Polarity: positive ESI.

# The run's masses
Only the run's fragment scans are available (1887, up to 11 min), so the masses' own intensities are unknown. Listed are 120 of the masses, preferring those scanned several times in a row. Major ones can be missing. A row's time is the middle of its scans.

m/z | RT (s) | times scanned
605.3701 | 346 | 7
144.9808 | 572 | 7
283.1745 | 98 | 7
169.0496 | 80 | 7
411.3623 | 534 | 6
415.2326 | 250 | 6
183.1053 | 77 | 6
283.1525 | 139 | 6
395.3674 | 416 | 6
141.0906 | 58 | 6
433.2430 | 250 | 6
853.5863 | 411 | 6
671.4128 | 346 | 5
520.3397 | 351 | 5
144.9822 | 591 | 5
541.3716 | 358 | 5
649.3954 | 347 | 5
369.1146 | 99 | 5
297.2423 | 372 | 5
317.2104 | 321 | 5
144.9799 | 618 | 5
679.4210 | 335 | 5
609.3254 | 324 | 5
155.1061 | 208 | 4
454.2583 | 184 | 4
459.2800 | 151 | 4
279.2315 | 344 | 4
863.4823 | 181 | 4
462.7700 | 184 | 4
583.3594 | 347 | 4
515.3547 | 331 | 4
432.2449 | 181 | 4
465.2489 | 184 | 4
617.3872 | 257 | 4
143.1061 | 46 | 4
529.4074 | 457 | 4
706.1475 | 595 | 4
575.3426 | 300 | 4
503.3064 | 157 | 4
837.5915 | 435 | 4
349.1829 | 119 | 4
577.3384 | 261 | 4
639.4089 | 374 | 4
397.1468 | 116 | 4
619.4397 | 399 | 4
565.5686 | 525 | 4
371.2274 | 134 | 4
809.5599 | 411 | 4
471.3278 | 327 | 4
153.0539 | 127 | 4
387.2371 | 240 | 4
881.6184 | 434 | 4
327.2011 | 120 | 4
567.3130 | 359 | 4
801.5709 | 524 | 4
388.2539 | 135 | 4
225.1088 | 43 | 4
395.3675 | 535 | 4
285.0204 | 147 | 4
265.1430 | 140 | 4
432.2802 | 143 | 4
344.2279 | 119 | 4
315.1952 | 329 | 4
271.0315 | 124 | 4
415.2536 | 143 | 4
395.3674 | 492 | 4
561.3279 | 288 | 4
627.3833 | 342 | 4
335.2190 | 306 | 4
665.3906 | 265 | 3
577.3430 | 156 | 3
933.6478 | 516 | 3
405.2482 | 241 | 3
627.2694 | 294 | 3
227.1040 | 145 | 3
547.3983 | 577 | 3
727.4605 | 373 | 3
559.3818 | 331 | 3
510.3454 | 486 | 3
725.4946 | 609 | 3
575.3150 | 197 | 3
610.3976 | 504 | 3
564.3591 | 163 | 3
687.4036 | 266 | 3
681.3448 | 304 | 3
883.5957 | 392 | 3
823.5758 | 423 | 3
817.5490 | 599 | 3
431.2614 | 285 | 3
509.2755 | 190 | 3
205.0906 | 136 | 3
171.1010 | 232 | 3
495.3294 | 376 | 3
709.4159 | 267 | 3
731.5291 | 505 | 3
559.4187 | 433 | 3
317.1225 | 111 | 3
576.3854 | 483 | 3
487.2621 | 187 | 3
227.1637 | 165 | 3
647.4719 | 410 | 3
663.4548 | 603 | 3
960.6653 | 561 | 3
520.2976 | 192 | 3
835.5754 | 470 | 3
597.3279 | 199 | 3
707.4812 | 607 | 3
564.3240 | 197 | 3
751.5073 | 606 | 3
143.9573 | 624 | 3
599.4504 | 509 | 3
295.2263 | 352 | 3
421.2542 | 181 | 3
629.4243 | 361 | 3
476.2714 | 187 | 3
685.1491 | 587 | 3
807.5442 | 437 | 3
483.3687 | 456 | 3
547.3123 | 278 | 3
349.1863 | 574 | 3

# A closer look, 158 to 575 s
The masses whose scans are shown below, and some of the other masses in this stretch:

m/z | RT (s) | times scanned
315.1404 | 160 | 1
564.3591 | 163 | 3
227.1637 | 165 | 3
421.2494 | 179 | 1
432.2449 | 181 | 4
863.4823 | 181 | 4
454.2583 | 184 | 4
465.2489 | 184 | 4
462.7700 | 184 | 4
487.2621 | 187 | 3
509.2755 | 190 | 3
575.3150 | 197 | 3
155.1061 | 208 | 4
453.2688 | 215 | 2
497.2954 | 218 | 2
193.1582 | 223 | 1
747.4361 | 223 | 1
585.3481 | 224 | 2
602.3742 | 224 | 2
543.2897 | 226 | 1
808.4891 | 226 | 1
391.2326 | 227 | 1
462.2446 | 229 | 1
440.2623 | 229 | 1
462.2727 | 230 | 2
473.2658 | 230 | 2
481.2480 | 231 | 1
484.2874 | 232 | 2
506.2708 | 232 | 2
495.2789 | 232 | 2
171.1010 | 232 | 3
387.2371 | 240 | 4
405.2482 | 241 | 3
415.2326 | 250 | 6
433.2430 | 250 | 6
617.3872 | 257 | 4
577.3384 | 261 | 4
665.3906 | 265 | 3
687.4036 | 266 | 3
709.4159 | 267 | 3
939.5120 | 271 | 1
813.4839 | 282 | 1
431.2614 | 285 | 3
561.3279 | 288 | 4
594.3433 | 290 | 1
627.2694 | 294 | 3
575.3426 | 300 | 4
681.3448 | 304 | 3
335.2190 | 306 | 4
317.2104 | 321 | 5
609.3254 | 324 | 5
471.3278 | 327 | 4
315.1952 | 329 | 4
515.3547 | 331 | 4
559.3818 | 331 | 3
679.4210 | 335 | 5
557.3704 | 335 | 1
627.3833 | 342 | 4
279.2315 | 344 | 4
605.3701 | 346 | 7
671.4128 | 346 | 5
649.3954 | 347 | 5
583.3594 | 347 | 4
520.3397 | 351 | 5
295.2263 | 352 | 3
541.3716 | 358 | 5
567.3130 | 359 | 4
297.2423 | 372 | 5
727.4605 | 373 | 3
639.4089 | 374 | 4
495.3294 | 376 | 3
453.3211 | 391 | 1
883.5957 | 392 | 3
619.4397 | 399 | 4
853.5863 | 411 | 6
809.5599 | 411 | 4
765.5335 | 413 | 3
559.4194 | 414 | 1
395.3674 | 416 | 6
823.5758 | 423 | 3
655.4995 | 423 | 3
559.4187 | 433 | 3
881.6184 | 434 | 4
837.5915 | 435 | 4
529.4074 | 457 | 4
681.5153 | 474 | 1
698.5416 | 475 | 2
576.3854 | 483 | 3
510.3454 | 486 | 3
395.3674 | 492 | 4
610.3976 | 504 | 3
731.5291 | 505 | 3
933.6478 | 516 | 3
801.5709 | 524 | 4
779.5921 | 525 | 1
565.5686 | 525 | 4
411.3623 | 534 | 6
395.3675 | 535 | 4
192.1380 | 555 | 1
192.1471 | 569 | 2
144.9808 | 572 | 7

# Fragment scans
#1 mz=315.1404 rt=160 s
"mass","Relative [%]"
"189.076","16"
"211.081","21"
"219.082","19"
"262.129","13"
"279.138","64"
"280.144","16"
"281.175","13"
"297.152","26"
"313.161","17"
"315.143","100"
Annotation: No annotation.

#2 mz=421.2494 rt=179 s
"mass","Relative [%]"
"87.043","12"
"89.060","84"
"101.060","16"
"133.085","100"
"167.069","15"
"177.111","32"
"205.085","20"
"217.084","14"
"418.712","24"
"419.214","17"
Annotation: Small ions: 133.085 C6H13O3+, 101.060 C5H9O2+, 89.060 C4H9O2+, 87.043 C4H7O2+. Possible markers: 133.085 (polyethylene glycol unit), 89.060 (polyethylene glycol unit).

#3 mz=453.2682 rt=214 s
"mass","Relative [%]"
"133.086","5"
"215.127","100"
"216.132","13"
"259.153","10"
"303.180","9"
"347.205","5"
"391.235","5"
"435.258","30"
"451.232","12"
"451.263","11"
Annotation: Ion C21H41O10+, likely [M+H]+ of C21H40O10; structure open.
Peak assignments: 435.258 = C21H39O9+ (loss of H2O) | 347.205 = C17H31O7+ | 303.180 = C15H27O6+ | 259.153 = C13H23O5+ | 215.127 = C11H19O4+ | 133.086 = C6H13O3+
Structure candidates for C21H40O10 [M+H]+, most likely first: O=C(O)CCCCCCCC(=O)OCCOCCOCCOCCOCCOCCO (in silico) (20%) | none of these (80%)

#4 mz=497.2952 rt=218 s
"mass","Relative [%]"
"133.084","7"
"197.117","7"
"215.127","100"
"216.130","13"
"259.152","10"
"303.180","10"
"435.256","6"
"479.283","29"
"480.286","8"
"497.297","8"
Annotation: Composition C23H45O11+; not identified further.
Peak assignments: 497.297 = C23H45O11+ (precursor) | 479.283 = C23H43O10+ (loss of H2O) | 435.256 = C21H39O9+ (loss of C2H6O2) | 303.180 = C15H27O6+ | 259.152 = C13H23O5+ | 215.127 = C11H19O4+ | 197.117 = C11H17O3+ | 133.084 = C6H13O3+

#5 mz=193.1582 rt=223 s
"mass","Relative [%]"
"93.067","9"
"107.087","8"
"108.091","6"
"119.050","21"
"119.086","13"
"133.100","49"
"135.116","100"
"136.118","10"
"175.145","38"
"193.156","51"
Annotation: Small ions: 135.116 C10H15+, 133.100 C10H13+.

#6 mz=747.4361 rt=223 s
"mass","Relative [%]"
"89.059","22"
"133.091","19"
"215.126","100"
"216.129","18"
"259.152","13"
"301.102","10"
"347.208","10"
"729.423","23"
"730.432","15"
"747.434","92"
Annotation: Tentative composition C34H67O17+. Another ion of the same compound would help confirm this.
Peak assignments: 747.434 = C34H67O17+ (precursor) | 729.423 = C34H65O16+ (loss of H2O) | 259.152 = C13H23O5+ | 215.126 = C11H19O4+ | 89.059 = C4H9O2+

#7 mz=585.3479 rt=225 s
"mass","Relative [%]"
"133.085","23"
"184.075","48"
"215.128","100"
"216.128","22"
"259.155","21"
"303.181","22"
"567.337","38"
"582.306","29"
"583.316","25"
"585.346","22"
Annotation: Small ions: 133.085 C6H13O3+. Possible markers: 133.085 (polyethylene glycol unit).

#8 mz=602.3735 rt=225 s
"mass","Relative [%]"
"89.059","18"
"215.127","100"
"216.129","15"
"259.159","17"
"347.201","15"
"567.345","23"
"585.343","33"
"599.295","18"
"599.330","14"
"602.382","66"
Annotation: Mass differences fit NH3 to 585.343. Small ions: 89.059 C4H9O2+. Possible markers: 89.059 (polyethylene glycol unit).

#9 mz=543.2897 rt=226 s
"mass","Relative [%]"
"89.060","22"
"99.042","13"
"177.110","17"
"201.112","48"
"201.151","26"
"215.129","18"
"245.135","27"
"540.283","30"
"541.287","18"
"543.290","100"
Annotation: Unassigned.

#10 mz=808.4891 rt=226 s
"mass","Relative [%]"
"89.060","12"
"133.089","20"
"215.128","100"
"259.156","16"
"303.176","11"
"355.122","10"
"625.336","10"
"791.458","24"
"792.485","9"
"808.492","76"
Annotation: Mass differences fit NH3 to 791.458. Small ions: 89.060 C4H9O2+.

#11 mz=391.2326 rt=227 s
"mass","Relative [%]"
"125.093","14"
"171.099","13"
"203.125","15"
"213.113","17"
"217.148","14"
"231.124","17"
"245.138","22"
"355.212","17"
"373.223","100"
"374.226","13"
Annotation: Tentative composition C19H35O8+. This scan alone may not settle the call.

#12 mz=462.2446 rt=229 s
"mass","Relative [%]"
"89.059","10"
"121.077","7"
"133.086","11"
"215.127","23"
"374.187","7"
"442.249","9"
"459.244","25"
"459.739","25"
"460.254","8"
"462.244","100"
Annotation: Small ions: 89.059 C4H9O2+. Possible markers: 89.059 (polyethylene glycol unit).

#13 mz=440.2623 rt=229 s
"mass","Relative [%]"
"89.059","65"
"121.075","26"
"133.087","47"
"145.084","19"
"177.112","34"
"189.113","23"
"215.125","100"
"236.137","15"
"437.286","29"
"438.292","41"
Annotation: Small ions: 121.075 C7H9N2+, 89.059 C4H9O2+. Possible markers: 89.059 (polyethylene glycol unit).

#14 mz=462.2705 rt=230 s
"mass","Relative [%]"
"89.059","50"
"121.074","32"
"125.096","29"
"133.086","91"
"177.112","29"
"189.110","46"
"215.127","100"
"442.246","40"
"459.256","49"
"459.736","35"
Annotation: Tentative composition C22H40NO9+. This spectrum alone may not be enough to confirm it.
Peak assignments: 215.127 = C11H19O4+ | 177.112 = C8H17O4+ | 133.086 = C6H13O3+ | 125.096 = C8H13O+ | 89.059 = C4H9O2+

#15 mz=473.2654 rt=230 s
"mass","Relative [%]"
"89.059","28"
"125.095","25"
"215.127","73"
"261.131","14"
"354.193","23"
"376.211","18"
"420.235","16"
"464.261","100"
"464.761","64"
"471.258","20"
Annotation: Small ions: 89.059 C4H9O2+. Possible markers: 89.059 (polyethylene glycol unit).

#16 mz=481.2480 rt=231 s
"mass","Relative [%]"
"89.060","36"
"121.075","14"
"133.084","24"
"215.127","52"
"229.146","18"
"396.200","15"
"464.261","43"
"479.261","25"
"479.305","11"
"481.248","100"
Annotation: Small ions: 121.075 C7H9N2+, 89.060 C4H9O2+. Possible markers: 89.060 (polyethylene glycol unit).

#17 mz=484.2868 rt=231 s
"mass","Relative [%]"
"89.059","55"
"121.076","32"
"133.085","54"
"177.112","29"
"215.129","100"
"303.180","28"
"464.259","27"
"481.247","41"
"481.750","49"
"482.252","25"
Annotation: Small ions: 133.085 C6H13O3+, 121.076 C7H9N2+, 89.059 C4H9O2+. Possible markers: 133.085 (polyethylene glycol unit), 89.059 (polyethylene glycol unit).

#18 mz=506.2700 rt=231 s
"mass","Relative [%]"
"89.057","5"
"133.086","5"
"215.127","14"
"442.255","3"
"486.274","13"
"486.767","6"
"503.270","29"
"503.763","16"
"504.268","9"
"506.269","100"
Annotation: Small ions: 133.086 C6H13O3+. Possible markers: 133.086 (polyethylene glycol unit).

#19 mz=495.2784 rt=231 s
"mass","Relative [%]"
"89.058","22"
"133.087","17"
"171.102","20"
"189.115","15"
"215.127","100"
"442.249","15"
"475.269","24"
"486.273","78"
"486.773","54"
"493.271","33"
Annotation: Tentative composition C23H43O11+. This scan alone may not settle the call. Much of the strong signal is not assigned to this ion.

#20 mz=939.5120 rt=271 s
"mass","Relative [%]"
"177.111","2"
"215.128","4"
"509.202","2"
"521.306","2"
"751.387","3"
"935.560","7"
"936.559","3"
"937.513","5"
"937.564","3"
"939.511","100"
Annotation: Not annotated.

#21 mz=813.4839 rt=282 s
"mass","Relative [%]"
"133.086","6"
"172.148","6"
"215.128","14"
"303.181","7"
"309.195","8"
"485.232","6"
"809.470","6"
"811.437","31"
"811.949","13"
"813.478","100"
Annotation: Small ions: 133.086 C6H13O3+. Possible markers: 133.086 (polyethylene glycol unit).

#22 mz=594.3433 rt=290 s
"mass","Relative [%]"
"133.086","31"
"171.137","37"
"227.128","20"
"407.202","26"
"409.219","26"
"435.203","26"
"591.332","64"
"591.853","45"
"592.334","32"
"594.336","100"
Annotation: Small ions: 171.137 C10H19O2+, 133.086 C6H13O3+. Possible markers: 133.086 (polyethylene glycol unit).

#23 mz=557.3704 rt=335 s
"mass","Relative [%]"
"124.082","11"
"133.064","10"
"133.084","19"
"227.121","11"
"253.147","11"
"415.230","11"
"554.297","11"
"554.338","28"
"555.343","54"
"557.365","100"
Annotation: No confident match or formula.

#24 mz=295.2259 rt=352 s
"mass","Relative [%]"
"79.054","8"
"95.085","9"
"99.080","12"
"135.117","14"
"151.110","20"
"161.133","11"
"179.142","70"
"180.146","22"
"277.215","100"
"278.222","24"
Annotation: Tentative: FA 18:3;O (C18H30O3, [M+H]+). Only the carbons, unsaturation and extra oxygens of the chain are known. Class: fatty acid.
Peak assignments: 277.215 = C18H29O2+ (loss of H2O) | 179.142 = C12H19O+ | 151.110 = C10H15O+ | 135.117 = C10H15+ | 99.080 = C6H11O+ | 95.085 = C7H11+

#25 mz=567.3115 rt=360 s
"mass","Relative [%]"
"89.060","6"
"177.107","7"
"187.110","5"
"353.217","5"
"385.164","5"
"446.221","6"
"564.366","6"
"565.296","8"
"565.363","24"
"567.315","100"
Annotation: Tentative composition C28H48NaO10+. Another ion of the same compound would help confirm this.

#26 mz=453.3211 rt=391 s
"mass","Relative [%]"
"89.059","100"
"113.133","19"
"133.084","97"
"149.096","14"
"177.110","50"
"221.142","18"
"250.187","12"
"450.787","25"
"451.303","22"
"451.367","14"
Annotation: Composition C26H45O6+; not identified further.
Peak assignments: 149.096 = C10H13O+

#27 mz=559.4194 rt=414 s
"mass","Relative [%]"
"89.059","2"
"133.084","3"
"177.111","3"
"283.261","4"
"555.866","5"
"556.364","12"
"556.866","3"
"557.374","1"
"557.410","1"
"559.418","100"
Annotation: Small ions: 89.059 C4H9O2+.

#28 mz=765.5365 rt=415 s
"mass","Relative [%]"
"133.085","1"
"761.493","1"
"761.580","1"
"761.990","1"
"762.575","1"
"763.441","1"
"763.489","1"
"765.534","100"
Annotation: Tentative composition C38H78NaO13+. Another ion of the same compound would help confirm this.

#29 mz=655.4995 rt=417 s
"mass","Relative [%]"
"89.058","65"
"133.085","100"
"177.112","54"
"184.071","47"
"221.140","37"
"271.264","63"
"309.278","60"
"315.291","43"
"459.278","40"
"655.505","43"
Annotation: Small ions: 133.085 C6H13O3+. Possible markers: 133.085 (polyethylene glycol unit).

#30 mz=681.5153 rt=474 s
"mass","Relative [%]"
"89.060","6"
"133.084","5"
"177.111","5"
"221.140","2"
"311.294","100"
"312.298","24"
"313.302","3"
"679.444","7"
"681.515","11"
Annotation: [M+H]+ of C36H72O11; a weak lead is CCCCCCCCCCCCCCCCCC(=O)OCCOCCOCCOCCOCCOCCOCCOCCOCCO or something close to it. Likely class: Fatty Acyls.
Peak assignments: 681.515 = C36H73O11+ (precursor) | 311.294 = C20H39O2+ | 177.111 = C8H17O4+ | 89.060 = C4H9O2+

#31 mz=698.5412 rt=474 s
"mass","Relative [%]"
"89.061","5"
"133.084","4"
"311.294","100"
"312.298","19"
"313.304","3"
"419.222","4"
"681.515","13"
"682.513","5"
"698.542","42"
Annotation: Comes out with scan 30, and together they fit one molecule, C36H72O11, as [M+H]+ there and [M+NH4]+ here. That would make the ion C36H76NO11+.
Peak assignments: 698.542 = C36H76NO11+ (precursor) | 311.294 = C20H39O2+

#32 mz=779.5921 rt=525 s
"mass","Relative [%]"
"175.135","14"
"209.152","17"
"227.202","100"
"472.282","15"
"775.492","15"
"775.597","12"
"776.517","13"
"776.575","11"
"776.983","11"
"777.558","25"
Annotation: Tentative composition C42H83O12+. Another ion of the same compound would help confirm this.

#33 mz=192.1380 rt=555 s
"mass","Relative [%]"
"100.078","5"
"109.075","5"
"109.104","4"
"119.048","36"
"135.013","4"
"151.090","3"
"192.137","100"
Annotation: Composition C12H18NO+; not identified further. Likely class: Benzene and substituted derivatives.
Peak assignments: 192.137 = C12H18NO+ (precursor) | 119.048 = C8H7O+ (loss of C4H11N)

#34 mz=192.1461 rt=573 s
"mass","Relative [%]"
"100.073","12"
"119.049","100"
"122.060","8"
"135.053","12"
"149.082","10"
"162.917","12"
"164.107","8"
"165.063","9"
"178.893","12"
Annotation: No confident match or formula.

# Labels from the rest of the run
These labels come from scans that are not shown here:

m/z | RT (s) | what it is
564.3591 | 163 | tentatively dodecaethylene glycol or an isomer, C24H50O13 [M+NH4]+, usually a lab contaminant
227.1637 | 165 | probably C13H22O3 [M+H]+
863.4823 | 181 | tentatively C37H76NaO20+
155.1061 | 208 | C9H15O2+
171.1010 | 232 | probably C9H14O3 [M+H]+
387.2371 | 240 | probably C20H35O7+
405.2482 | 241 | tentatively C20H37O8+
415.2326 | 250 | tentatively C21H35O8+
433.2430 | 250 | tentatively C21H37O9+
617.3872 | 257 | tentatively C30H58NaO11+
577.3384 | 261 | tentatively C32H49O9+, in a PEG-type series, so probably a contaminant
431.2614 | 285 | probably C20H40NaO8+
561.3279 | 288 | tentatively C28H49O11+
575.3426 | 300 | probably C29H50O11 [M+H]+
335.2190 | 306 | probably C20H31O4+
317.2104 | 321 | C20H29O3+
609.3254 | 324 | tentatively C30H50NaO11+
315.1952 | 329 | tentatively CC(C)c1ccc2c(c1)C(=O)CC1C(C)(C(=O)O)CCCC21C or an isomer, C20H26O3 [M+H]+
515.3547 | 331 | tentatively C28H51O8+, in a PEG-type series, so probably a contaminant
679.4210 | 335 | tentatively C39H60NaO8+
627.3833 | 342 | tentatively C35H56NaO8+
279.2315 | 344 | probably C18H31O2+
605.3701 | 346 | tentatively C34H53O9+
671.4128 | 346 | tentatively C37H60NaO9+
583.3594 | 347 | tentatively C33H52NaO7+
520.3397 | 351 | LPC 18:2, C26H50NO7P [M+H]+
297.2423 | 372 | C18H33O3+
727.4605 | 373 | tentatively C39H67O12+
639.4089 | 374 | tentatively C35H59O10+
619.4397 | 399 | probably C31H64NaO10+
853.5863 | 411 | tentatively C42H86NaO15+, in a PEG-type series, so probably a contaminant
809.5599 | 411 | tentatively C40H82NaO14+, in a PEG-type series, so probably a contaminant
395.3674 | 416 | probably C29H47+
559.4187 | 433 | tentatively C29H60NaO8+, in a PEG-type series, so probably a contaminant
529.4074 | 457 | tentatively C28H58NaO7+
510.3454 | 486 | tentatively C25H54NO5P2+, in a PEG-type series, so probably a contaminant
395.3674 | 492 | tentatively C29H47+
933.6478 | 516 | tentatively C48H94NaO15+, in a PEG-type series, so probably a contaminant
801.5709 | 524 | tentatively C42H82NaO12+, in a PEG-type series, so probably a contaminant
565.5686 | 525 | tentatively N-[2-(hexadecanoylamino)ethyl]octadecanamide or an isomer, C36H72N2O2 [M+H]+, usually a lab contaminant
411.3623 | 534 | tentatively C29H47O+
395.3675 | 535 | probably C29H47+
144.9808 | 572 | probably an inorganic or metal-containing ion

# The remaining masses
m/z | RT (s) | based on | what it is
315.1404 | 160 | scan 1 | unlabelled
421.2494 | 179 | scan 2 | unlabelled
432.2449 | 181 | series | likely a PEG-type polymer or detergent, one of a series with steps of C2H4O
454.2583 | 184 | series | likely a PEG-type polymer or detergent, one of a series with steps of C2H4O
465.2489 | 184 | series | likely a PEG-type polymer or detergent, one of a series with steps of C2H4O
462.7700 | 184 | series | likely a PEG-type polymer or detergent, one of a series with steps of C2H4O
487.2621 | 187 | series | likely a PEG-type polymer or detergent, one of a series with steps of C2H4O
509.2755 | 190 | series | likely a PEG-type polymer or detergent, one of a series with steps of C2H4O
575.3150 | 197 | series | likely a PEG-type polymer or detergent, one of a series with steps of C2H4O
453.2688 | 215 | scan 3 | probably C21H40O10 [M+H]+, in a PEG-type series, so probably a contaminant
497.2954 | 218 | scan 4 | C23H45O11+, in a PEG-type series, so probably a contaminant
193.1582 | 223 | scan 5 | unlabelled
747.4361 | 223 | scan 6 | tentatively C34H67O17+
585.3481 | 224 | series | likely a PEG-type polymer or detergent, one of a series with steps of C2H4O
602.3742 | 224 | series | likely a PEG-type polymer or detergent, one of a series with steps of C2H4O
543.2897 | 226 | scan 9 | unlabelled
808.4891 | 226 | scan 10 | unlabelled
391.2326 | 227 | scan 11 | tentatively C19H35O8+
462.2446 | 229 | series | likely a PEG-type polymer or detergent, one of a series with steps of C2H4O
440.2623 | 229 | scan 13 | unlabelled
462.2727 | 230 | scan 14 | tentatively C22H40NO9+, in a PEG-type series, so probably a contaminant
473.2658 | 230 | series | likely a PEG-type polymer or detergent, one of a series with steps of C2H4O
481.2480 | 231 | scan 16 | unlabelled
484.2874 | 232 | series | likely a PEG-type polymer or detergent, one of a series with steps of C2H4O
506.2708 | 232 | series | likely a PEG-type polymer or detergent, one of a series with steps of C2H4O
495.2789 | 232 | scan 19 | tentatively C23H43O11+ (the spectrum may be mixed), in a PEG-type series, so probably a contaminant
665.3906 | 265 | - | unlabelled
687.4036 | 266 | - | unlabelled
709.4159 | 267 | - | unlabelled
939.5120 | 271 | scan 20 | unlabelled
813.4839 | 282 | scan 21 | unlabelled
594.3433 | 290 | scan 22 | unlabelled
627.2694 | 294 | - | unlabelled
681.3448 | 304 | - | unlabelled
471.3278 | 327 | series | likely a PEG-type polymer or detergent, one of a series with steps of C2H4O
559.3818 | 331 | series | likely a PEG-type polymer or detergent, one of a series with steps of C2H4O
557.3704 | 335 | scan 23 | unlabelled
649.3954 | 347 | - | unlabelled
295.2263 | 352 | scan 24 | tentatively FA 18:3;O or an isomer, C18H30O3 [M+H]+
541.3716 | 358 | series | likely a PEG-type polymer or detergent, one of a series with steps of C2H4O
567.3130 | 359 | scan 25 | tentatively C28H48NaO10+
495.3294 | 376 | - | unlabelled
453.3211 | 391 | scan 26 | C26H45O6+
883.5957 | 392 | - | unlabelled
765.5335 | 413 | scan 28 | tentatively C38H78NaO13+, in a PEG-type series, so probably a contaminant
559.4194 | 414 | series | likely a PEG-type polymer or detergent, one of a series with steps of C2H4O
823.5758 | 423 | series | likely a PEG-type polymer or detergent, one of a series with steps of C2H4O
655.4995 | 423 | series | likely a PEG-type polymer or detergent, one of a series with steps of C2H4O
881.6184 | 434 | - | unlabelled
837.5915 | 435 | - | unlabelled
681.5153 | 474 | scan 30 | tentatively CCCCCCCCCCCCCCCCCC(=O)OCCOCCOCCOCCOCCOCCOCCOCCOCCO or an isomer, C36H72O11 [M+H]+, usually a lab contaminant
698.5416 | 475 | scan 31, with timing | probably [M+NH4]+ of the molecule that gives 681.5153 (C36H72O11), usually a lab contaminant
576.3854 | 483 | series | likely a PEG-type polymer or detergent, one of a series with steps of C2H4O
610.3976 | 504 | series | likely a PEG-type polymer or detergent, one of a series with steps of C2H4O
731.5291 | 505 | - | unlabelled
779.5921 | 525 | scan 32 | tentatively C42H83O12+
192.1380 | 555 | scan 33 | C12H18NO+
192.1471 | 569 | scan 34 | unlabelled

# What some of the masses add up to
- At 474 s, 2 masses probably come from one molecule, tentatively CCCCCCCCCCCCCCCCCC(=O)OCCOCCOCCOCCOCCOCCOCCOCCOCCO or an isomer (C36H72O11), usually a lab contaminant: 681.5153 [M+H]+ and 698.5416 [M+NH4]+.